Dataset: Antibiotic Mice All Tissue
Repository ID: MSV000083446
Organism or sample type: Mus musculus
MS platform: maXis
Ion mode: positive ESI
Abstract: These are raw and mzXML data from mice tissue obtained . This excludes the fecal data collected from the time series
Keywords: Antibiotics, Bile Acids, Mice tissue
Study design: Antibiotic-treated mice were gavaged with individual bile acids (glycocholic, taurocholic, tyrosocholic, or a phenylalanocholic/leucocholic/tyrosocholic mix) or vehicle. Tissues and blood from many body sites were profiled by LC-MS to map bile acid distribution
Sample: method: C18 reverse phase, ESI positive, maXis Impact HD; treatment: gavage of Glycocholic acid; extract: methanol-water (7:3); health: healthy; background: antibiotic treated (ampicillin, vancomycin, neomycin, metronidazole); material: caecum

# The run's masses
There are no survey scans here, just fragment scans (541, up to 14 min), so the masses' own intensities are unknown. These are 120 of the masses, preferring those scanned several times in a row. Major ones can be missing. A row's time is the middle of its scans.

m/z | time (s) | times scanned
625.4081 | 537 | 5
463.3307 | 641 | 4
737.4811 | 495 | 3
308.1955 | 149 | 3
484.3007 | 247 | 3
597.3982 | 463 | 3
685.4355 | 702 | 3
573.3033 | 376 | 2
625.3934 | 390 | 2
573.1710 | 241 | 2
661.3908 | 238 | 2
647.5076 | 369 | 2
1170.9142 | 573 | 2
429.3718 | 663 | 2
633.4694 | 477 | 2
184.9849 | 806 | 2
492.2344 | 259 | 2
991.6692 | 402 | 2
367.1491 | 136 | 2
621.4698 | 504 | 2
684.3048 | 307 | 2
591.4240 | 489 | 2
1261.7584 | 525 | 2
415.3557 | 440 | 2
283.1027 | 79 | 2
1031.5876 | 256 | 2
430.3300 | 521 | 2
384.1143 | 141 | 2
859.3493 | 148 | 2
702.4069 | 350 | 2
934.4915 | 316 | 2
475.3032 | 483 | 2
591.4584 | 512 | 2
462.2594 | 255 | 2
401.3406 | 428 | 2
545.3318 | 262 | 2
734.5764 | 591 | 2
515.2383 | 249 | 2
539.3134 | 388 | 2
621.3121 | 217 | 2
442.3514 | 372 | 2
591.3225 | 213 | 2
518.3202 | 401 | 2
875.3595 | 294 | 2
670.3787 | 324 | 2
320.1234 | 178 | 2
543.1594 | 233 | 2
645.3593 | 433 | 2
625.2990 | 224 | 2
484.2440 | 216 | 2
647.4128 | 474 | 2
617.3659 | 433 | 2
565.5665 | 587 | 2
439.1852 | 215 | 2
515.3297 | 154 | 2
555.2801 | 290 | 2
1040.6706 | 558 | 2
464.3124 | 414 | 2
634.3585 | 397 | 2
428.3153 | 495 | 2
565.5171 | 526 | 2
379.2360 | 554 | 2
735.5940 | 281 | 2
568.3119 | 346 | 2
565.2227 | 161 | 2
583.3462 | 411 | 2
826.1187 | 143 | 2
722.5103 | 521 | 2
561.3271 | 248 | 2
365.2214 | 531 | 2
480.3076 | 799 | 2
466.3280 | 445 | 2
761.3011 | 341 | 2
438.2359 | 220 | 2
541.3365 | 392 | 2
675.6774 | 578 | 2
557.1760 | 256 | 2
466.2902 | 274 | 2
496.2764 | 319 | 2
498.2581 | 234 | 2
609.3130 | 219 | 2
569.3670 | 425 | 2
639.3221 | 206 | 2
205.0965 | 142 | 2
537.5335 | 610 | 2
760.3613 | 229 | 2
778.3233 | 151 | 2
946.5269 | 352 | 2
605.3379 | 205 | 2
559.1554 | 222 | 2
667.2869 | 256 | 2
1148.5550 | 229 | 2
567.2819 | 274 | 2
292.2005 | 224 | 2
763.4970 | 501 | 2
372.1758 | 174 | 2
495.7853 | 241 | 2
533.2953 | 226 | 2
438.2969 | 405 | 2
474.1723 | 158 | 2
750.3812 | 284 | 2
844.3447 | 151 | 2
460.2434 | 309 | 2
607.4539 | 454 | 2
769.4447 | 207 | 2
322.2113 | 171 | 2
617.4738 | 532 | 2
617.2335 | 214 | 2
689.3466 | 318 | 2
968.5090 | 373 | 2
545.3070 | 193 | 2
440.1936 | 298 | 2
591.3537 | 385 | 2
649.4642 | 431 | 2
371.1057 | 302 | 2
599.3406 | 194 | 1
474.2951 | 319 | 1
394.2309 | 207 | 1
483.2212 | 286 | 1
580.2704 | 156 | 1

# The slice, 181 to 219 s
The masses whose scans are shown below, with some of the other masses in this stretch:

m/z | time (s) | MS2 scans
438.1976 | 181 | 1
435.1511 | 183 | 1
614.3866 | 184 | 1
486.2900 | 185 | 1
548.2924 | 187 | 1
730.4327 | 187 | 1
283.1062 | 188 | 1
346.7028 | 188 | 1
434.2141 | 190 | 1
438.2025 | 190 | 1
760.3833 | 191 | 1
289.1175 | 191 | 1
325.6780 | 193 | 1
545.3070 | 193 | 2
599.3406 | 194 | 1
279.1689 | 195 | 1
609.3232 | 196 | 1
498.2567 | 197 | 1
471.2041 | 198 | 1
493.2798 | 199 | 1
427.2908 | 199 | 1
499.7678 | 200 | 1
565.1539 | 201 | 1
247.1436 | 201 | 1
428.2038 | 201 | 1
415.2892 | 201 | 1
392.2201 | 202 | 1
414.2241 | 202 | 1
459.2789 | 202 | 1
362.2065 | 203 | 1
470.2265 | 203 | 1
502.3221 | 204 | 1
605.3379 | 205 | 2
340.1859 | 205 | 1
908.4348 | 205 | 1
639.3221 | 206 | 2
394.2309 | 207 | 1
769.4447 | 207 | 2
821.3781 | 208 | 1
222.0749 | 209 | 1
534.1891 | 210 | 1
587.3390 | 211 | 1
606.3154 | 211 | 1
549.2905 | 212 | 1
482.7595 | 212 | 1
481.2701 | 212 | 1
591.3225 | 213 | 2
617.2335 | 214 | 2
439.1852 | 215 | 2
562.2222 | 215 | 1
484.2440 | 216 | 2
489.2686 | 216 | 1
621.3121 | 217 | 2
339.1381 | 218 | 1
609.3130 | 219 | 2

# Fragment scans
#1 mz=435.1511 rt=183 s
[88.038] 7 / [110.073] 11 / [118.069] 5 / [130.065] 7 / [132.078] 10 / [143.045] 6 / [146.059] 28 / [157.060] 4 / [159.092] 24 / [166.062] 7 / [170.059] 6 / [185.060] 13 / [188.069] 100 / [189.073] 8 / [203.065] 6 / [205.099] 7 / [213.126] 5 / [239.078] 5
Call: By mass alone: 143.045 C5H7N2O3+, 130.065 C9H8N+.

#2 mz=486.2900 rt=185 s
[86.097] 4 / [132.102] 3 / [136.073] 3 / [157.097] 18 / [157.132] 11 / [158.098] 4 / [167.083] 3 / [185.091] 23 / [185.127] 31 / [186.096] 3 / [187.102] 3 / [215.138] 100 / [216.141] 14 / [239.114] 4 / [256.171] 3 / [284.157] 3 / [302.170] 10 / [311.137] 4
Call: C22H40N5O7+; most likely C22H39N5O7 as [M+H]+. No structure assigned. Confidence 0.97. Likely class: Polypeptides.
Annotated peaks: 302.170: C13H24N3O5+; 239.114: C10H15N4O3+; 215.138: C10H19N2O3+; 185.127: C9H17N2O2+; 185.091: C8H13N2O3+; 157.097: C7H13N2O2+
Ranked candidates for C22H39N5O7 [M+H]+: CC(C)CC(N)C(=O)NC(C)C(=O)NC(CO)C(=O)N1CCCC1C(=O)NC(C(=O)O)C(C)C (in silico): 0.09; CC(C)CC(NC(=O)C(C)N)C(=O)NC(CO)C(=O)N1CCCC1C(=O)NC(C(=O)O)C(C)C (in silico): 0.03; none of these: 0.88

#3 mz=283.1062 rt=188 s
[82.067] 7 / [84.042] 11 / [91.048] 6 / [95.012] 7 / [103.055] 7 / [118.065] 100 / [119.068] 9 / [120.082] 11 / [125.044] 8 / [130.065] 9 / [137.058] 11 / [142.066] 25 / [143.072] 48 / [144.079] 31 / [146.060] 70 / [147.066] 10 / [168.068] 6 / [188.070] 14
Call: By mass alone: 130.065 C9H8N+, 118.065 C8H8N+, 95.012 C5H3O2+.

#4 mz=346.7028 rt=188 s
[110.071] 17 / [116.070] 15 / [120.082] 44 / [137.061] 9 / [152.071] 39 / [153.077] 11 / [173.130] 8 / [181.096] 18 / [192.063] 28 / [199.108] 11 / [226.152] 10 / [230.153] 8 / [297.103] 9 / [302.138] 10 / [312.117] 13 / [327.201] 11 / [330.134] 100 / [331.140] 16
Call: By mass alone: 116.070 C5H10NO2+, 110.071 C5H8N3+.

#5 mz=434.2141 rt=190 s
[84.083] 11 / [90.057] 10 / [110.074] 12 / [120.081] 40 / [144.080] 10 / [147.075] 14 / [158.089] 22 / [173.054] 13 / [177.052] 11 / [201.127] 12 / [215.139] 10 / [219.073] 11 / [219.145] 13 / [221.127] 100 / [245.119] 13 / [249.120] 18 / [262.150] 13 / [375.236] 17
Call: By mass alone: 173.054 C6H9N2O4+, 147.075 C5H11N2O3+, 144.080 C10H10N+, 120.081 C8H10N+.

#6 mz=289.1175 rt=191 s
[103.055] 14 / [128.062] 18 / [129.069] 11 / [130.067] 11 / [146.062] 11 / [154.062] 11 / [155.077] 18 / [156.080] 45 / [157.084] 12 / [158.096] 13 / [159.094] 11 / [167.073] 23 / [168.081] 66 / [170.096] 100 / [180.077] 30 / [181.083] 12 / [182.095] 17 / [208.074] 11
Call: C15H17N2O4+; most likely C15H16N2O4 as [M+H]+. No structure assigned. Confidence 0.78.
Annotated peaks: 208.074: C14H10NO+; 182.095: C13H12N+; 180.077: C10H12O3+•; 170.096: C12H12N+; 168.081: C12H10N+; 167.073: C12H9N+•; 158.096: C11H12N+; 156.080: C11H10N+; 154.062: C8H10O3+•; 129.069: C10H9+; 128.062: C10H8+•; 103.055: C8H7+
Ranked candidates for C15H16N2O4 [M+H]+: O=C(O)CCC1NC(C(=O)O)Cc2c1[nH]c1ccccc21: 0.26; none of these: 0.74

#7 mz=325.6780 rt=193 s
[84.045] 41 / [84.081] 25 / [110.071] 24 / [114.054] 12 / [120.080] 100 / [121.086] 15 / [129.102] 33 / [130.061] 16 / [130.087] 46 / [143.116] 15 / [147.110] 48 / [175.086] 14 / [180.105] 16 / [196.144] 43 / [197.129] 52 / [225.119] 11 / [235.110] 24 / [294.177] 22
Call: By mass alone: 120.080 C8H10N+, 110.071 C5H8N3+, 84.081 C5H10N+.

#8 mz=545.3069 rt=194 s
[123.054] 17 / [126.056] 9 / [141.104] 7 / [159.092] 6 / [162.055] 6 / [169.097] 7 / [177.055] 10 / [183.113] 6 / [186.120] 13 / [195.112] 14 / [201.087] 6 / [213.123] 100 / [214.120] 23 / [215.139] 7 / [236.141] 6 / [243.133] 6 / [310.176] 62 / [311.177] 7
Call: C27H41N6O6+; most likely C27H40N6O6 as [M+H]+. No structure assigned. Confidence 0.73.
Annotated peaks: 310.176: C15H24N3O4+; 243.133: C11H19N2O4+; 215.139: C10H19N2O3+; 213.123: C10H17N2O3+; 195.112: C10H15N2O2+; 183.113: C9H15N2O2+; 177.055: C10H9O3+; 169.097: C8H13N2O2+; 162.055: C9H8NO2+; 159.092: C10H11N2+

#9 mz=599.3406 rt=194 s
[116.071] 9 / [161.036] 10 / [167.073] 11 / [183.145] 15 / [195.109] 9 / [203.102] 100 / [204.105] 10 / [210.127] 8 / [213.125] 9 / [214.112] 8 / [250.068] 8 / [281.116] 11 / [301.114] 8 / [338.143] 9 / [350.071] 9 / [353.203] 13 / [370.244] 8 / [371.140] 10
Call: By mass alone: 116.071 C5H10NO2+.

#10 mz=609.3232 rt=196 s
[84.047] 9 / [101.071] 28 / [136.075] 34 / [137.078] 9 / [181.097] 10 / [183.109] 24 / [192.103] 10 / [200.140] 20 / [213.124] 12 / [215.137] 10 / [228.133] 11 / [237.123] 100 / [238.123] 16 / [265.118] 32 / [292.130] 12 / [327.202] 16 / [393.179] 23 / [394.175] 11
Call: By mass alone: 101.071 C4H9N2O+.

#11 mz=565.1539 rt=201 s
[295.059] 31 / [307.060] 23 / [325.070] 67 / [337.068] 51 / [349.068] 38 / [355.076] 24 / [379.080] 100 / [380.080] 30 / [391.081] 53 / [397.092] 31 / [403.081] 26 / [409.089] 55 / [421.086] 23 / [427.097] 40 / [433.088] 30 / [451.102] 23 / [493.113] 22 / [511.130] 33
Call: [M+H]+, C26H28O14, O=c1cc(-c2ccc(O)cc2)oc2c(C3OC(CO)C(O)C(O)C3O)c(O)c(C3OCC(O)C(O)C3O)c(O)c12, Isoschaftoside [level 2] Stereochemistry is not determined. Compound class: Flavonoids.
Annotated peaks: 493.113: C26H21O10+; 451.102: C24H19O9+; 403.081: C23H15O7+; 397.092: C21H17O8+; 325.070: C18H13O6+; 307.060: C18H11O5+; 295.059: C17H11O5+

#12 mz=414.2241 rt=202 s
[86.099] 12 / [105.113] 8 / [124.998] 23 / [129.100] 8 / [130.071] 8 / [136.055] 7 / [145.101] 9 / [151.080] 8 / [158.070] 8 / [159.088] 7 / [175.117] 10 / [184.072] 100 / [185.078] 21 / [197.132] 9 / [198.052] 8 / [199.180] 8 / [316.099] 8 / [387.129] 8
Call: Tentatively the lipid LPC 9:0;O (C17H36NO8P, [M+H]+). Confidence 0.61.
Annotated peaks: 198.052: C5H13NO5P+; 197.132: C15H17+; 184.072: C5H15NO4P+; 145.101: C11H13+

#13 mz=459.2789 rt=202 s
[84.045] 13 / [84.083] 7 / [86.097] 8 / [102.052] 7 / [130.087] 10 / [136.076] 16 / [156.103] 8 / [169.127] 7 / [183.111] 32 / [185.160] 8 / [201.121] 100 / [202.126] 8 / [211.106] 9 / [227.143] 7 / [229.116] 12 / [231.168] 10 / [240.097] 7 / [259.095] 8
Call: By mass alone: 136.076 C8H10NO+, 86.097 C5H12N+, 84.045 C4H6NO+.

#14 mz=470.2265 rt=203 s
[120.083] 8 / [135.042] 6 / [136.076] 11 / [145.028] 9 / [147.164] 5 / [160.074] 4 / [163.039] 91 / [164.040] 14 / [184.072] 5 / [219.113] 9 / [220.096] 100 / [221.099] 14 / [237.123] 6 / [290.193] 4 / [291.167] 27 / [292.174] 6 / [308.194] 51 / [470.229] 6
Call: [M+H]+ of C25H31N3O6. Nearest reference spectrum Di-caffeoyl-spermidine, O=C(C=Cc1ccc(O)c(O)c1)NCCCCNCCCNC(=O)C=Cc1ccc(O)c(O)c1; the fit is partial, so an isomer is as likely.
Annotated peaks: 470.229: precursor; 220.096: C12H14NO3+; 163.039: C9H7O3+

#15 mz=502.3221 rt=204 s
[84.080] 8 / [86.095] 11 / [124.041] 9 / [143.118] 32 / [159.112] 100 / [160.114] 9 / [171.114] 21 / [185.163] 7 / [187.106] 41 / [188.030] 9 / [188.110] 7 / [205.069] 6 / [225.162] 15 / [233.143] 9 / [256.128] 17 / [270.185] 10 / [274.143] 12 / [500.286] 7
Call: Ion formula probably C23H44N5O7+. Confidence 0.55.
Annotated peaks: 274.143: C16H20NO3+; 270.185: C18H24NO+; 256.128: C11H18N3O4+; 188.030: C5H6N3O5+; 159.112: C7H15N2O2+; 143.118: C7H15N2O+; 86.095: C5H12N+; 84.080: C5H10N+
Ranked candidates for C23H43N5O7 [M+H]+: COC(=O)C(CC(C)C)NC(=O)C(NC(=O)C(CO)NC(=O)C(NC(=O)C(C)N)C(C)C)C(C)C: 0.05; CCC(C)C(N)C(=O)NCC(=O)NC(CO)C(=O)NC(C(=O)NC(C(=O)O)C(C)CC)C(C)CC: 0.05; none of these: 0.90

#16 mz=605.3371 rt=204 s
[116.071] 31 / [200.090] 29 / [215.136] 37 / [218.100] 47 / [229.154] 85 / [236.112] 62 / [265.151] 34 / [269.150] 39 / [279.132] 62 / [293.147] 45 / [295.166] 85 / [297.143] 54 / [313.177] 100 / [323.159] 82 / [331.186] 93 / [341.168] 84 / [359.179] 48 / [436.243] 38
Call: C27H49N4O11+; most likely C27H48N4O11 as [M+H]+. No structure assigned. Confidence 0.91. Likely class: Carboxylic acids and derivatives.
Annotated peaks: 436.243: C24H36O7+•; 359.179: C16H27N2O7+; 331.186: C15H27N2O6+; 323.159: C16H23N2O5+; 313.177: C18H23N3O2+•; 297.143: C14H21N2O5+; 295.166: C18H21N3O+•; 279.132: C14H19N2O4+; 269.150: C13H21N2O4+; 236.112: C9H18NO6+; 229.154: C11H21N2O3+; 200.090: C7H12N4O3+•; 116.071: C5H10NO2+

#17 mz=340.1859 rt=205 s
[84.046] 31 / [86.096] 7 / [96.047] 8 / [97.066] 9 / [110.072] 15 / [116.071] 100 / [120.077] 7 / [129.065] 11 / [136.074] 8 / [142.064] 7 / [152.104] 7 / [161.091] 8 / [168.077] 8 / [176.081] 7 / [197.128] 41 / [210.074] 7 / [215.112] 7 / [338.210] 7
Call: C16H26N3O5+; most likely C16H25N3O5 as [M+H]+. No structure assigned.

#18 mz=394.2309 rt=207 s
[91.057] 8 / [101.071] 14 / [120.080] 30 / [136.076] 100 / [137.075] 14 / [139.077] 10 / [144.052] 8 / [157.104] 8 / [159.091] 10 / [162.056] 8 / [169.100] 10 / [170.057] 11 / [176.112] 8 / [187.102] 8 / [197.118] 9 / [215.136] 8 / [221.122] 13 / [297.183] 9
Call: By mass alone: 169.100 C13H13+, 159.091 C10H11N2+, 136.076 C8H10NO+, 120.080 C8H10N+, 101.071 C4H9N2O+.

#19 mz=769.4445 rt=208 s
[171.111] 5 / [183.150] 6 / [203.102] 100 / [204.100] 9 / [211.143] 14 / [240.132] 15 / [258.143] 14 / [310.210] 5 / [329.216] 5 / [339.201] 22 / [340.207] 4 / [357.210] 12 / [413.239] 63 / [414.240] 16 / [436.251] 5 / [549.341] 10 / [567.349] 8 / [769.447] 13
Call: Ion formula probably C35H61N8O11+. Confidence 0.69.
Annotated peaks: 769.447: precursor; 436.251: C16H34N7O7+; 357.210: C15H33O9+; 258.143: C11H20N3O4+; 240.132: C9H16N6O2+•; 211.143: C11H19N2O2+; 203.102: C8H15N2O4+; 183.150: C10H19N2O+

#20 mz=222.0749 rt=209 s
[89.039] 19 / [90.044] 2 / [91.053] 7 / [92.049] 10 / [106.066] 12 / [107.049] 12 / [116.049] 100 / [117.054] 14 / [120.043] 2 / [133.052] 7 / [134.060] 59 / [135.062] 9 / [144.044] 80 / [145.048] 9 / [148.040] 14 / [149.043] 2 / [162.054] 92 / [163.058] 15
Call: C11H12NO4+; most likely C11H11NO4 as [M+H]+. No structure assigned. Confidence 0.99. Likely class: Indoles and derivatives.
Annotated peaks: 162.054: C9H8NO2+; 148.040: C8H6NO2+; 144.044: C9H6NO+; 134.060: C8H8NO+; 116.049: C8H6N+; 107.049: C7H7O+; 106.066: C7H8N+; 92.049: C6H6N+; 89.039: C7H5+
Ranked candidates for C11H11NO4 [M+H]+: 3,5-dihydroxy-3-(2-oxopropyl)-1H-indol-2-one, CC(=O)CC1(O)C(=O)Nc2ccc(O)cc21: 0.22; Methyl 5-hydroxyoxindole-3-acetate, COC(=O)CC1C(=O)Nc2ccc(O)cc21: 0.16; (7-hydroxy-2-oxo-3,4-dihydro-1H-quinolin-3-yl) acetate, CC(=O)OC1Cc2ccc(O)cc2NC1=O: 0.03; none of these: 0.59

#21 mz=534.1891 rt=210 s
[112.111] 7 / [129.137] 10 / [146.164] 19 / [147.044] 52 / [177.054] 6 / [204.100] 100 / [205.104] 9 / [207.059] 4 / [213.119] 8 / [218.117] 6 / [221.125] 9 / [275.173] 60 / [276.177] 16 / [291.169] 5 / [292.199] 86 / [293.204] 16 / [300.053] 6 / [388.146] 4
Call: C25H32N3O8S+; most likely C25H31N3O8S as [M+H]+. No structure assigned. Confidence 0.88. Likely class: Organic sulfuric acids and derivatives.
Annotated peaks: 300.053: C12H14NO6S+; 291.169: C16H23N2O3+; 218.117: C13H16NO2+; 204.100: C12H14NO2+; 177.054: C10H9O3+; 147.044: C9H7O2+; 146.164: C7H20N3+; 129.137: C7H17N2+
Ranked candidates for C25H31N3O8S [M+H]+: O=C(C=Cc1ccc(O)cc1)NCCCCNCCCNC(=O)C=Cc1ccc(O)c(OS(=O)(=O)O)c1 (in silico): 0.12; O=C(C=Cc1ccc(O)cc1)NCCCCNCCCNC(=O)C=Cc1ccc(OS(=O)(=O)O)c(O)c1 (in silico): 0.05; none of these: 0.83

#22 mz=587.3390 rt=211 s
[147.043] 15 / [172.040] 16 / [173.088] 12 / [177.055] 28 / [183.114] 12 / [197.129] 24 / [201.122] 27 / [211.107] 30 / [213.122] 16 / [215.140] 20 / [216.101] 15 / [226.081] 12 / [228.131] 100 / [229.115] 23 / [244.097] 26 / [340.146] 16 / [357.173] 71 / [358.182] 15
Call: Ion formula probably C26H47N6O9+. Confidence 0.54.
Annotated peaks: 358.182: C12H28N3O9+; 340.146: C10H22N5O8+; 244.097: C14H14NO3+; 229.115: C8H15N5O3+•; 226.081: C9H12N3O4+; 216.101: C13H14NO2+; 213.122: C10H17N2O3+; 211.107: C10H15N2O3+; 201.122: C9H17N2O3+; 177.055: C10H9O3+

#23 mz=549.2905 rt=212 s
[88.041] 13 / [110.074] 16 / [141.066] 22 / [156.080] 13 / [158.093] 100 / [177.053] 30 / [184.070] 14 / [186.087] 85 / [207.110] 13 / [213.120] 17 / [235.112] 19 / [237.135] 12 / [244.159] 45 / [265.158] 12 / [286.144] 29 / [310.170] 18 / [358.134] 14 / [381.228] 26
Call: By mass alone: 156.080 C11H10N+, 141.066 C6H9N2O2+.

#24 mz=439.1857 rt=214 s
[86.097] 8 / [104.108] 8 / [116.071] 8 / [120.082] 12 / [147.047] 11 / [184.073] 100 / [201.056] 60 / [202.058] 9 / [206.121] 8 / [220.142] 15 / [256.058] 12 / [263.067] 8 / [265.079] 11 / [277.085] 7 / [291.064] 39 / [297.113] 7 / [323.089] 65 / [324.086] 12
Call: By mass alone: 116.071 C5H10NO2+, 86.097 C5H12N+.

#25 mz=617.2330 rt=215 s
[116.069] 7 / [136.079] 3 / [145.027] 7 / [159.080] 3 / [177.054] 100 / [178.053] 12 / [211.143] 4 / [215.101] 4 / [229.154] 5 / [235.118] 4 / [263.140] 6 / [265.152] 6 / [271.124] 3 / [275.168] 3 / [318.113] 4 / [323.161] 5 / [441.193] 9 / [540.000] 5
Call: Ion formula probably C30H37N2O12+. Confidence 0.56.
Annotated peaks: 229.154: C11H21N2O3+; 211.143: C11H19N2O2+; 177.054: C10H9O3+

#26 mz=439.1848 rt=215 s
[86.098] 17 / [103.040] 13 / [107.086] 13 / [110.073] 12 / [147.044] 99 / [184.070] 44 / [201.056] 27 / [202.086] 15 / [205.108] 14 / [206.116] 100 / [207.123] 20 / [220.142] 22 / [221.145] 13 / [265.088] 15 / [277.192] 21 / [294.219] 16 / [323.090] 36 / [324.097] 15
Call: By mass alone: 107.086 C8H11+.

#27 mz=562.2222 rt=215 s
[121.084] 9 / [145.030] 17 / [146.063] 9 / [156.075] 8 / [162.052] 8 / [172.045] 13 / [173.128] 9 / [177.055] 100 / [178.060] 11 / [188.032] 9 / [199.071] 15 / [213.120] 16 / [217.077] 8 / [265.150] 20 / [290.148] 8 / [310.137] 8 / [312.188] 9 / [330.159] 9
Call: Ion formula probably C27H36N3O8S+. A better scan would help confirm this. Confidence 0.60.
Annotated peaks: 330.159: C21H20N3O+; 310.137: C18H20N3S+; 290.148: C15H20N3O3+; 265.150: C15H23NOS+•; 199.071: C8H11N2O4+; 177.055: C10H9O3+; 173.128: C8H17N2O2+; 172.045: C3H10NO7+; 146.063: C6H12NOS+

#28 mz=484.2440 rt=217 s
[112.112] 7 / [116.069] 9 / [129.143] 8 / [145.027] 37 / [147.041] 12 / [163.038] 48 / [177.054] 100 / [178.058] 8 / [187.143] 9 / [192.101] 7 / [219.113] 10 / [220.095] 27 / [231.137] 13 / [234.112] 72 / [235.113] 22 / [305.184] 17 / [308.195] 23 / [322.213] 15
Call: The ion is C26H34N3O6+. Confidence 1.00.
Annotated peaks: 322.213: C19H30O4+•; 308.195: C16H26N3O3+; 305.184: C17H25N2O3+; 234.112: C13H16NO3+; 231.137: C15H19O2+; 219.113: C12H15N2O2+; 192.101: C11H14NO2+; 187.143: C9H19N2O2+; 177.054: C10H9O3+; 163.038: C9H7O3+; 145.027: C9H5O2+; 116.069: C5H10NO2+; 112.112: C7H14N+

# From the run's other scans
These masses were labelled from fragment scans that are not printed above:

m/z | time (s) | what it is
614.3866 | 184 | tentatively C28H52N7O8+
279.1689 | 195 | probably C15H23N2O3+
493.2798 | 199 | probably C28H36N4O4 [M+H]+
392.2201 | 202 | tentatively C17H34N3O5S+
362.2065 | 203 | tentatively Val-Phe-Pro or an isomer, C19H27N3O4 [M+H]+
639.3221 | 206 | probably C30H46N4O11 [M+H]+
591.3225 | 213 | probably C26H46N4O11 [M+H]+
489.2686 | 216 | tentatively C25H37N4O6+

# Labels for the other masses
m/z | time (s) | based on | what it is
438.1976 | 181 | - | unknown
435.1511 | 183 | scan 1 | unknown
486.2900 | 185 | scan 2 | probably C22H39N5O7 [M+H]+
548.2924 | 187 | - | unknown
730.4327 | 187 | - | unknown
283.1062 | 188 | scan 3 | unknown
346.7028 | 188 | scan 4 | unknown
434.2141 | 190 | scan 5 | unknown
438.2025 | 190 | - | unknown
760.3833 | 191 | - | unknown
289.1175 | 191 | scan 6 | probably C15H16N2O4 [M+H]+
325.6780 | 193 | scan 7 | unknown
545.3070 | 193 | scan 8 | probably C27H40N6O6 [M+H]+
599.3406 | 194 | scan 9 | unknown
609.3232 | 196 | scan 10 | unknown
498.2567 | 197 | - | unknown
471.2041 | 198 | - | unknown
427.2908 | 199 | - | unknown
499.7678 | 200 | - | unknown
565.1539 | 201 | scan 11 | putatively Isoschaftoside, C26H28O14 [M+H]+
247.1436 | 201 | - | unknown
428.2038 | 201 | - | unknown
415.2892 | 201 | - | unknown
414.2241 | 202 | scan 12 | tentatively LPC 9:0;O, C17H36NO8P [M+H]+
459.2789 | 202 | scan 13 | unknown
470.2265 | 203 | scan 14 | tentatively Di-caffeoyl-spermidine or an isomer, C25H31N3O6 [M+H]+
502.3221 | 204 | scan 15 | tentatively C23H44N5O7+
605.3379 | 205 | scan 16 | probably C27H48N4O11 [M+H]+
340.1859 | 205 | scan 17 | probably C16H25N3O5 [M+H]+
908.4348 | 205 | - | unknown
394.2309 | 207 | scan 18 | unknown
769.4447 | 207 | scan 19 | tentatively C35H61N8O11+
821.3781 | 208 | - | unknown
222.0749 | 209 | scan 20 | probably C11H11NO4 [M+H]+
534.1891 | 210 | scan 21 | probably C25H31N3O8S [M+H]+
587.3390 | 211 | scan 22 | tentatively C26H47N6O9+
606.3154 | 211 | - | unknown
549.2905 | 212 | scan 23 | unknown
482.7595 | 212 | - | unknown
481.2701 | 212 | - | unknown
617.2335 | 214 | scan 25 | tentatively C30H37N2O12+
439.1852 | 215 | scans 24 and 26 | unknown
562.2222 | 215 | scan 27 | tentatively C27H36N3O8S+
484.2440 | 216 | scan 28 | C26H34N3O6+
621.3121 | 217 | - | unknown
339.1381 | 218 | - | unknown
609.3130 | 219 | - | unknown